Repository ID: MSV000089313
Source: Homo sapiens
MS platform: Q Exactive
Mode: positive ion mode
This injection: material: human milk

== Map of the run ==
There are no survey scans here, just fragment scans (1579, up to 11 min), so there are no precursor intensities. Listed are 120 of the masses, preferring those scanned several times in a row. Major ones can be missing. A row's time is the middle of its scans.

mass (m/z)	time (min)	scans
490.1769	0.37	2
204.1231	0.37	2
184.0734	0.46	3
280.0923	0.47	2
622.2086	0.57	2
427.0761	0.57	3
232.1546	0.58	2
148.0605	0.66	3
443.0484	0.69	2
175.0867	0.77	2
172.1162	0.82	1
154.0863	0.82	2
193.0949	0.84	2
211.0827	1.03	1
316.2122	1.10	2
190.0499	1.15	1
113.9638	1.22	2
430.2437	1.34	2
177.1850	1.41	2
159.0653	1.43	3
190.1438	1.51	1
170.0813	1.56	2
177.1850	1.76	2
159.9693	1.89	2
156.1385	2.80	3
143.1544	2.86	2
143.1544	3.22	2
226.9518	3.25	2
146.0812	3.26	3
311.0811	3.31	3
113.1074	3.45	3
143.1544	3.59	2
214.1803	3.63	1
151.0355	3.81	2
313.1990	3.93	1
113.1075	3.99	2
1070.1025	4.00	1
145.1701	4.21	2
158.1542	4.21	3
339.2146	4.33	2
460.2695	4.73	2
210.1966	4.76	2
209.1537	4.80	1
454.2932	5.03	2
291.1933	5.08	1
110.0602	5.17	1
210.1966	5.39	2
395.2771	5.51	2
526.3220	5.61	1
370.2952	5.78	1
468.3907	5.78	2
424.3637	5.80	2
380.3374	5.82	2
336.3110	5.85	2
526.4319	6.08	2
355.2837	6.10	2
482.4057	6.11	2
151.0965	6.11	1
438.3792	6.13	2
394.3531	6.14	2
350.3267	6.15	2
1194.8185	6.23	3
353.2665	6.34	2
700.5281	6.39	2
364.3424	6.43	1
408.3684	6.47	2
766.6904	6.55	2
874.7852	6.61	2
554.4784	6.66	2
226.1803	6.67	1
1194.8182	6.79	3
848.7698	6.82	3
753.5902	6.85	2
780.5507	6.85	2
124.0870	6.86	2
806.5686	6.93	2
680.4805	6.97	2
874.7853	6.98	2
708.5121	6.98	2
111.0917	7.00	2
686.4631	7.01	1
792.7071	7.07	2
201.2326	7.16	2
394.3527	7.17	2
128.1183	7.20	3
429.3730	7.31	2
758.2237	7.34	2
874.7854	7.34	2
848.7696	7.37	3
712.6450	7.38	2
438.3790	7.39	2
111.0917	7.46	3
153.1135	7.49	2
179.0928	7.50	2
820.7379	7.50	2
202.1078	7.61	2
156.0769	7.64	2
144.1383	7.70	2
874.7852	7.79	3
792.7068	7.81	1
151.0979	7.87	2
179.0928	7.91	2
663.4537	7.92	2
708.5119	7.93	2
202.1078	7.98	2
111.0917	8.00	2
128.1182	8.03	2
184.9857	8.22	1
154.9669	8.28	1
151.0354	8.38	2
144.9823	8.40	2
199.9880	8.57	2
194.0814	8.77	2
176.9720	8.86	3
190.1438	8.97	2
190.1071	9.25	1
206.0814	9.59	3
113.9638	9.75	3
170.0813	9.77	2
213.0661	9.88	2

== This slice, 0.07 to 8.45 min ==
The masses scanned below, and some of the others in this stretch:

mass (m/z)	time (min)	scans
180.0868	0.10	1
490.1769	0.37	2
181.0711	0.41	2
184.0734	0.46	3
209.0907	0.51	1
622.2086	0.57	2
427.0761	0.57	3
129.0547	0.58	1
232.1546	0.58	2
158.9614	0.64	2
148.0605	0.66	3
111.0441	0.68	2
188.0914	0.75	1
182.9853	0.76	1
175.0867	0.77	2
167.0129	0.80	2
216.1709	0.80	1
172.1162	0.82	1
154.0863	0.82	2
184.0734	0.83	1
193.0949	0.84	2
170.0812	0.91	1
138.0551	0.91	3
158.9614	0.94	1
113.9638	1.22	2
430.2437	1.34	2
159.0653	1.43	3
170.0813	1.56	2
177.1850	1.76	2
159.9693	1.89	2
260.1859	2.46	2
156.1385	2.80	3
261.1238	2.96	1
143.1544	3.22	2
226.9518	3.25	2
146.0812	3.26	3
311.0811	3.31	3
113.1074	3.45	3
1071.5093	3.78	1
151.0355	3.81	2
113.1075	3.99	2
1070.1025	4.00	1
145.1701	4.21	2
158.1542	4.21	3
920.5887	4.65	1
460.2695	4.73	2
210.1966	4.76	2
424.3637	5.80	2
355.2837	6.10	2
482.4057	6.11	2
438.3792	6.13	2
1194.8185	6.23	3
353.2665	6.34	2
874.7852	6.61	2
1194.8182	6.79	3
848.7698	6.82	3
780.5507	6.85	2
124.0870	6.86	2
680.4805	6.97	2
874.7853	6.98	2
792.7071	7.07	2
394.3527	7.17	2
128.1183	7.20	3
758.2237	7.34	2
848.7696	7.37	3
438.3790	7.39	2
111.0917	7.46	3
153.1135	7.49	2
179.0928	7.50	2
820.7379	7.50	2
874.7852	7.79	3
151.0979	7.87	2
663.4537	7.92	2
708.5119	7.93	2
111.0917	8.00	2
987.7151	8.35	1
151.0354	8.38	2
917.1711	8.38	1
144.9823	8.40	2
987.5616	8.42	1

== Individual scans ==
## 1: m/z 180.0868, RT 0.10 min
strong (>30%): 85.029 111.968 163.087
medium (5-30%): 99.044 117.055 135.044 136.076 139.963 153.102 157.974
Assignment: Ion formula probably C6H14NO5+. Some main peaks are unassigned, so the spectrum may be mixed.

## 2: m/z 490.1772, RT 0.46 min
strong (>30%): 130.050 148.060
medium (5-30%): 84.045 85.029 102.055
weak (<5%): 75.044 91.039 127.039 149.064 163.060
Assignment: Reads as magnesium adduct ion (MgC17H30N4O11+).

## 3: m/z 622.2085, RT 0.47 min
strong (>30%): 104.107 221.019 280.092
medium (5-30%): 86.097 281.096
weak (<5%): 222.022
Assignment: Fragments with one fitting formula: 104.107 C5H14NO+, 86.097 C5H12N+. Possible markers: 104.107 (choline).

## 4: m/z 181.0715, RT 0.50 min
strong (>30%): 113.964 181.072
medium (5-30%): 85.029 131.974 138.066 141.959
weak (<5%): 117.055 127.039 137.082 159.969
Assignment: Precursor loses HNCO to 138.066, CO2 to 137.082, 3 H2O to 127.039, CH2O2 + H2O to 117.055. Fragments with one fitting formula: 138.066 C6H8N3O+, 137.082 C6H9N4+, 127.039 C6H7O3+, 117.055 C5H9O3+.

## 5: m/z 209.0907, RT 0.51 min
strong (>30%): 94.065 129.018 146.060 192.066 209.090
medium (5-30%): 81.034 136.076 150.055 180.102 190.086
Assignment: Fragments with one fitting formula: 136.076 C8H10NO+, 94.065 C6H8N+, 81.034 C5H5O+. Possible markers: 136.076 (tyrosine immonium).

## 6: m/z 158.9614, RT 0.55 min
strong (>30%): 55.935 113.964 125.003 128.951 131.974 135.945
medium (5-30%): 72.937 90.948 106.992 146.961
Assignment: Likely salt cluster ion.

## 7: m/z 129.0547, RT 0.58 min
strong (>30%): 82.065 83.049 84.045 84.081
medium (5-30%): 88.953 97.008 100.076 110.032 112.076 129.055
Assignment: Precursor loses CH2O2 to 83.049. Fragments with one fitting formula: 84.045 C4H6NO+, 83.049 C5H7O+. Possible markers: 84.045 (glutamate or glutamine fragment).

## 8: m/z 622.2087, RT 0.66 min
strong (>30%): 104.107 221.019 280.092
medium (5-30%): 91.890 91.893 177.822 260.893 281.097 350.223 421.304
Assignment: Fragments with one fitting formula: 104.107 C5H14NO+. Possible markers: 104.107 (choline).

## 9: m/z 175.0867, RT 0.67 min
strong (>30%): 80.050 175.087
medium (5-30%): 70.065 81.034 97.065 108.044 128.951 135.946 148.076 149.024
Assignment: Ion formula probably C10H11N2O+.
Peaks:
- 70.065 = C4H8N+
- 80.050 = C5H6N+
- 81.034 = C5H5O+
- 97.065 = C6H9O+
- 108.044 = C6H6NO+
- 148.076 = C9H10NO+
- 175.087 = C10H11N2O+ (precursor)

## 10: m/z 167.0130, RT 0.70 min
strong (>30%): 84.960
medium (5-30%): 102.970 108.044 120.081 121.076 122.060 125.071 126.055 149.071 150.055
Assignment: Reads as calcium adduct ion (CaC5H7N2O2+).

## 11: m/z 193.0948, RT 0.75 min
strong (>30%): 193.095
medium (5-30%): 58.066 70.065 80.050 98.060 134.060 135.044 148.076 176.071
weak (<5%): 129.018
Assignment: Likely formula C8H14N2O2 ([M+Na]+, ion C8H14N2NaO2+). Another ion of the same compound would help confirm this.
Peaks:
- 58.066 = C3H8N+
- 70.065 = C4H8N+
- 80.050 = C5H6N+
- 98.060 = C5H8NO+
- 134.060 = C8H8NO+
- 193.095 = C8H14N2NaO2+ (precursor)

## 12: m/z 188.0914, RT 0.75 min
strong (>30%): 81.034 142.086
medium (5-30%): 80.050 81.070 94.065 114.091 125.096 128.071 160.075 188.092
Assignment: Likely formula C8H13NO4 ([M+H]+, ion C8H14NO4+).
Peaks:
- 80.050 = C5H6N+
- 81.034 = C5H5O+
- 81.070 = C6H9+
- 94.065 = C6H8N+
- 114.091 = C6H12NO+
- 128.071 = C6H10NO2+
- 142.086 = C7H12NO2+
- 188.092 = C8H14NO4+ (precursor)

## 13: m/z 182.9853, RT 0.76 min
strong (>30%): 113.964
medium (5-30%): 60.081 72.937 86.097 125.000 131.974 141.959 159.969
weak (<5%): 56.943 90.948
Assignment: Likely inorganic or metal-containing ion.

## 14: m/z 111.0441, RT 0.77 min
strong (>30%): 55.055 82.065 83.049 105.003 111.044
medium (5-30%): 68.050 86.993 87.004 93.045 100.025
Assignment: Likely formula C6H6O2 ([M+H]+, ion C6H7O2+).

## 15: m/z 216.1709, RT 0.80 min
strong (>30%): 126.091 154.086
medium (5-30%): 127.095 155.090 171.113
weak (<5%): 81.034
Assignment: Composition C10H22N3O2+; not identified further.
Peaks:
- 126.091 = C7H12NO+
- 171.113 = C8H15N2O2+

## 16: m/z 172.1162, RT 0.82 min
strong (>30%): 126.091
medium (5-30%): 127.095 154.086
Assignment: Likely formula C8H14N2O2 ([M+H]+, ion C8H15N2O2+). The selected precursor is its M+1 isotope peak.

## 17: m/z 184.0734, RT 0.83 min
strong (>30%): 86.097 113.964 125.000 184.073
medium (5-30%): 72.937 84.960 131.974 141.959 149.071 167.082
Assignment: Composition C5H15NO4P+; not identified further.

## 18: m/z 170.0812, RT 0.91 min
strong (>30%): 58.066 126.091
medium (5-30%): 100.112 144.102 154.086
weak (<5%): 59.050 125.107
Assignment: Likely formula C8H11NO3 ([M+H]+, ion C8H12NO3+).
Peaks:
- 58.066 = C3H8N+
- 126.091 = C7H12NO+

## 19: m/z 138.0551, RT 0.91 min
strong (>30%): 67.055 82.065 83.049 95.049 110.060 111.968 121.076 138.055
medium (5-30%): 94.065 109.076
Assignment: Composition C7H8NO2+; not identified further.
Peaks:
- 67.055 = C5H7+
- 82.065 = C5H8N+
- 83.049 = C5H7O+
- 94.065 = C6H8N+
- 95.049 = C6H7O+
- 110.060 = C6H8NO+
- 138.055 = C7H8NO2+ (precursor)

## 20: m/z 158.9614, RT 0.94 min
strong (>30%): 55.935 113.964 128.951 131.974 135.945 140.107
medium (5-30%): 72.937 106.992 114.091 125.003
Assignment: Likely salt cluster ion.

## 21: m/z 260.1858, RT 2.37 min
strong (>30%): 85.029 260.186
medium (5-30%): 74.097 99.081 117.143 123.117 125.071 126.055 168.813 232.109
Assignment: Ion formula probably C13H26NO4+.
Peaks:
- 74.097 = C4H12N+
- 85.029 = C4H5O2+
- 99.081 = C6H11O+
- 123.117 = C9H15+
- 126.055 = C6H8NO2+
- 260.186 = C13H26NO4+ (precursor)

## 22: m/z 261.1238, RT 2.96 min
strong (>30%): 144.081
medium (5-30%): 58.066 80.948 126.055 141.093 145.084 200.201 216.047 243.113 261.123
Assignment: Likely formula C14H16N2O3 ([M+H]+, ion C14H17N2O3+). Likely class: Indoles and derivatives.
Peaks:
- 58.066 = C3H8N+
- 126.055 = C6H8NO2+
- 144.081 = C10H10N+
- 243.113 = C14H15N2O2+
- 261.123 = C14H17N2O3+ (precursor)

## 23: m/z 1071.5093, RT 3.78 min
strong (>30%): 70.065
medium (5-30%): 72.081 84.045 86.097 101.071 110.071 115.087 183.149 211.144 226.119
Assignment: Fragments with one fitting formula: 115.087 C5H11N2O+, 110.071 C5H8N3+, 101.071 C4H9N2O+, 86.097 C5H12N+, 84.045 C4H6NO+, 72.081 C4H10N+, 70.065 C4H8N+. Possible markers: 86.097 (leucine or isoleucine immonium), 84.045 (glutamate or glutamine fragment), 70.065 (proline immonium).

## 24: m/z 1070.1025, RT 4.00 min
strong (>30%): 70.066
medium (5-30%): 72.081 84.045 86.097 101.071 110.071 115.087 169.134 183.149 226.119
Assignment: Fragments with one fitting formula: 169.134 C9H17N2O+, 115.087 C5H11N2O+, 110.071 C5H8N3+, 101.071 C4H9N2O+, 86.097 C5H12N+, 84.045 C4H6NO+, 72.081 C4H10N+, 70.066 C4H8N+. Possible markers: 110.071 (histidine immonium), 86.097 (leucine or isoleucine immonium), 84.045 (glutamate or glutamine fragment).

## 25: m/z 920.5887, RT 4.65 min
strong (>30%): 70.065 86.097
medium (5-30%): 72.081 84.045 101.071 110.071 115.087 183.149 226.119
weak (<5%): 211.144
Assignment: Fragments with one fitting formula: 115.087 C5H11N2O+, 110.071 C5H8N3+, 101.071 C4H9N2O+, 86.097 C5H12N+, 84.045 C4H6NO+, 72.081 C4H10N+, 70.065 C4H8N+. Possible markers: 86.097 (leucine or isoleucine immonium), 84.045 (glutamate or glutamine fragment), 70.065 (proline immonium).

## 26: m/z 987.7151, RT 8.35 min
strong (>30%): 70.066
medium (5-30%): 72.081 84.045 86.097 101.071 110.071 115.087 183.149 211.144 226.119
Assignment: Fragments with one fitting formula: 115.087 C5H11N2O+, 110.071 C5H8N3+, 101.071 C4H9N2O+, 86.097 C5H12N+, 84.045 C4H6NO+, 72.081 C4H10N+, 70.066 C4H8N+. Possible markers: 86.097 (leucine or isoleucine immonium), 84.045 (glutamate or glutamine fragment), 70.066 (proline immonium).

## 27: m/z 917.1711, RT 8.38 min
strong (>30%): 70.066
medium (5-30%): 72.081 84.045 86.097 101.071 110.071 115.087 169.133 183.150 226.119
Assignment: Fragments with one fitting formula: 169.133 C9H17N2O+, 115.087 C5H11N2O+, 110.071 C5H8N3+, 101.071 C4H9N2O+, 86.097 C5H12N+, 84.045 C4H6NO+, 72.081 C4H10N+, 70.066 C4H8N+. Possible markers: 86.097 (leucine or isoleucine immonium), 84.045 (glutamate or glutamine fragment), 70.066 (proline immonium).

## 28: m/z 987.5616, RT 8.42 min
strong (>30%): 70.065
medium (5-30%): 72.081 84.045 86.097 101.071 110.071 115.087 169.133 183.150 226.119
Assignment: Fragments with one fitting formula: 169.133 C9H17N2O+, 115.087 C5H11N2O+, 110.071 C5H8N3+, 101.071 C4H9N2O+, 86.097 C5H12N+, 84.045 C4H6NO+, 72.081 C4H10N+, 70.065 C4H8N+. Possible markers: 86.097 (leucine or isoleucine immonium), 84.045 (glutamate or glutamine fragment), 70.065 (proline immonium).

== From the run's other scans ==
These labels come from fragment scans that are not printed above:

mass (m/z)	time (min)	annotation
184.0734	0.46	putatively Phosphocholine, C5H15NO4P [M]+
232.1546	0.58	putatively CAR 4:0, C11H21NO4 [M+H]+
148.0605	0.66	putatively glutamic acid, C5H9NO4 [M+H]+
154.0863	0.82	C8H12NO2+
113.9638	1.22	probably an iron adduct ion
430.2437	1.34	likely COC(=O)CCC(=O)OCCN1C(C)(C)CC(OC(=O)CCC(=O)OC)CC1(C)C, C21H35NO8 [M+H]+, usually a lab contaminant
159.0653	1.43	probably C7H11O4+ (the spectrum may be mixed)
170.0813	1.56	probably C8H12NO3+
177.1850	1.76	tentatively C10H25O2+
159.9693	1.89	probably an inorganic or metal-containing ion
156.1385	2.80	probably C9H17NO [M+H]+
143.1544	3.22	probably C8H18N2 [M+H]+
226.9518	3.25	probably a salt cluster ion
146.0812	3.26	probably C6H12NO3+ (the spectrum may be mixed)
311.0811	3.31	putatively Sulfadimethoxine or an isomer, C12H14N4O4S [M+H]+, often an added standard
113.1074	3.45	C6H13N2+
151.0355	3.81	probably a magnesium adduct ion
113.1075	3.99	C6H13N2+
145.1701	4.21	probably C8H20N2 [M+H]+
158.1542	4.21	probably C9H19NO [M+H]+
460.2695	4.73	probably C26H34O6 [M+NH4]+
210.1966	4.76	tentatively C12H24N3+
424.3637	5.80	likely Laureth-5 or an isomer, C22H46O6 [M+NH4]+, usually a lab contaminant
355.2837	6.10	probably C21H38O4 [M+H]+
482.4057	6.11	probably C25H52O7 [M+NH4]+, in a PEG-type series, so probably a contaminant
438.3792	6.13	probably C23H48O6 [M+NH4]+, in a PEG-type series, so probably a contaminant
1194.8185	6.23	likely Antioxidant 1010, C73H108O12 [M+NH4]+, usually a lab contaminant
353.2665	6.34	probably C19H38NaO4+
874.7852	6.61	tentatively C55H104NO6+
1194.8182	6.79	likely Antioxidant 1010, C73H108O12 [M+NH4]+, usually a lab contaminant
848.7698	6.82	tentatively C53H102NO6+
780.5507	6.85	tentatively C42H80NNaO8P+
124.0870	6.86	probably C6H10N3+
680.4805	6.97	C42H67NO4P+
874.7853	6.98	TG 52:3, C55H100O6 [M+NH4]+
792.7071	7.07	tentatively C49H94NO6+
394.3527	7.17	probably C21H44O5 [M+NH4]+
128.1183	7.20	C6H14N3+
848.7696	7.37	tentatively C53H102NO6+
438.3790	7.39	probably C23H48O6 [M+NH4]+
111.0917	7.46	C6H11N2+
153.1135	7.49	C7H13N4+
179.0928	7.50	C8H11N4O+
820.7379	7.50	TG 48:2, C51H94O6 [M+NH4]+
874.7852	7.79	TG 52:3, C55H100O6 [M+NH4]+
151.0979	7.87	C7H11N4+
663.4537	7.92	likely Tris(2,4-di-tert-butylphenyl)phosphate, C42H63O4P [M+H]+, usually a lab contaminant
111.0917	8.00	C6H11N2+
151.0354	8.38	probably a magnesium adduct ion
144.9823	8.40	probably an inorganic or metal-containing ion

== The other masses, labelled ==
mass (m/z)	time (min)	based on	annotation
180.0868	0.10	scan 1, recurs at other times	tentatively C6H14NO5+ (the spectrum may be mixed) (perhaps background, or a peak's tail)
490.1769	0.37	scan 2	probably a magnesium adduct ion
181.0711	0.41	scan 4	not assigned
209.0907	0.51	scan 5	not assigned
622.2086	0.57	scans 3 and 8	not assigned
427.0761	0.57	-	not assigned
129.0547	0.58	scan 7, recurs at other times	not assigned (perhaps background, or a peak's tail)
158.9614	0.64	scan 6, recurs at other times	probably a salt cluster ion (perhaps background, or a peak's tail)
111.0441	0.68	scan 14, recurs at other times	probably C6H6O2 [M+H]+ (perhaps background, or a peak's tail)
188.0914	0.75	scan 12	probably C8H13NO4 [M+H]+
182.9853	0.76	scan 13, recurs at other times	probably an inorganic or metal-containing ion (perhaps background, or a peak's tail)
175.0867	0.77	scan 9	tentatively C10H11N2O+
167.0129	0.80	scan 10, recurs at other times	probably a calcium adduct ion (perhaps background, or a peak's tail)
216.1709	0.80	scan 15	C10H22N3O2+
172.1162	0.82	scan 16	perhaps an isotope peak of C8H15N2O2+
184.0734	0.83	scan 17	probably C5H15NO4P+
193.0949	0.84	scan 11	probably C8H14N2O2 [M+Na]+
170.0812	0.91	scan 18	probably C8H11NO3 [M+H]+
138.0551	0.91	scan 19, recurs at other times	C7H8NO2+ (perhaps background, or a peak's tail)
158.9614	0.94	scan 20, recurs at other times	probably a salt cluster ion (perhaps background, or a peak's tail)
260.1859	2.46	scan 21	tentatively C13H26NO4+
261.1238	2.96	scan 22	probably C14H16N2O3 [M+H]+
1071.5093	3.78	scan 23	not assigned
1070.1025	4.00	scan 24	not assigned
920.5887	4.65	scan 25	not assigned
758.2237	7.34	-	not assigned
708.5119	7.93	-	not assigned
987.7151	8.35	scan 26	not assigned
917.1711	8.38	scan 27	not assigned
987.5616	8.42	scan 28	not assigned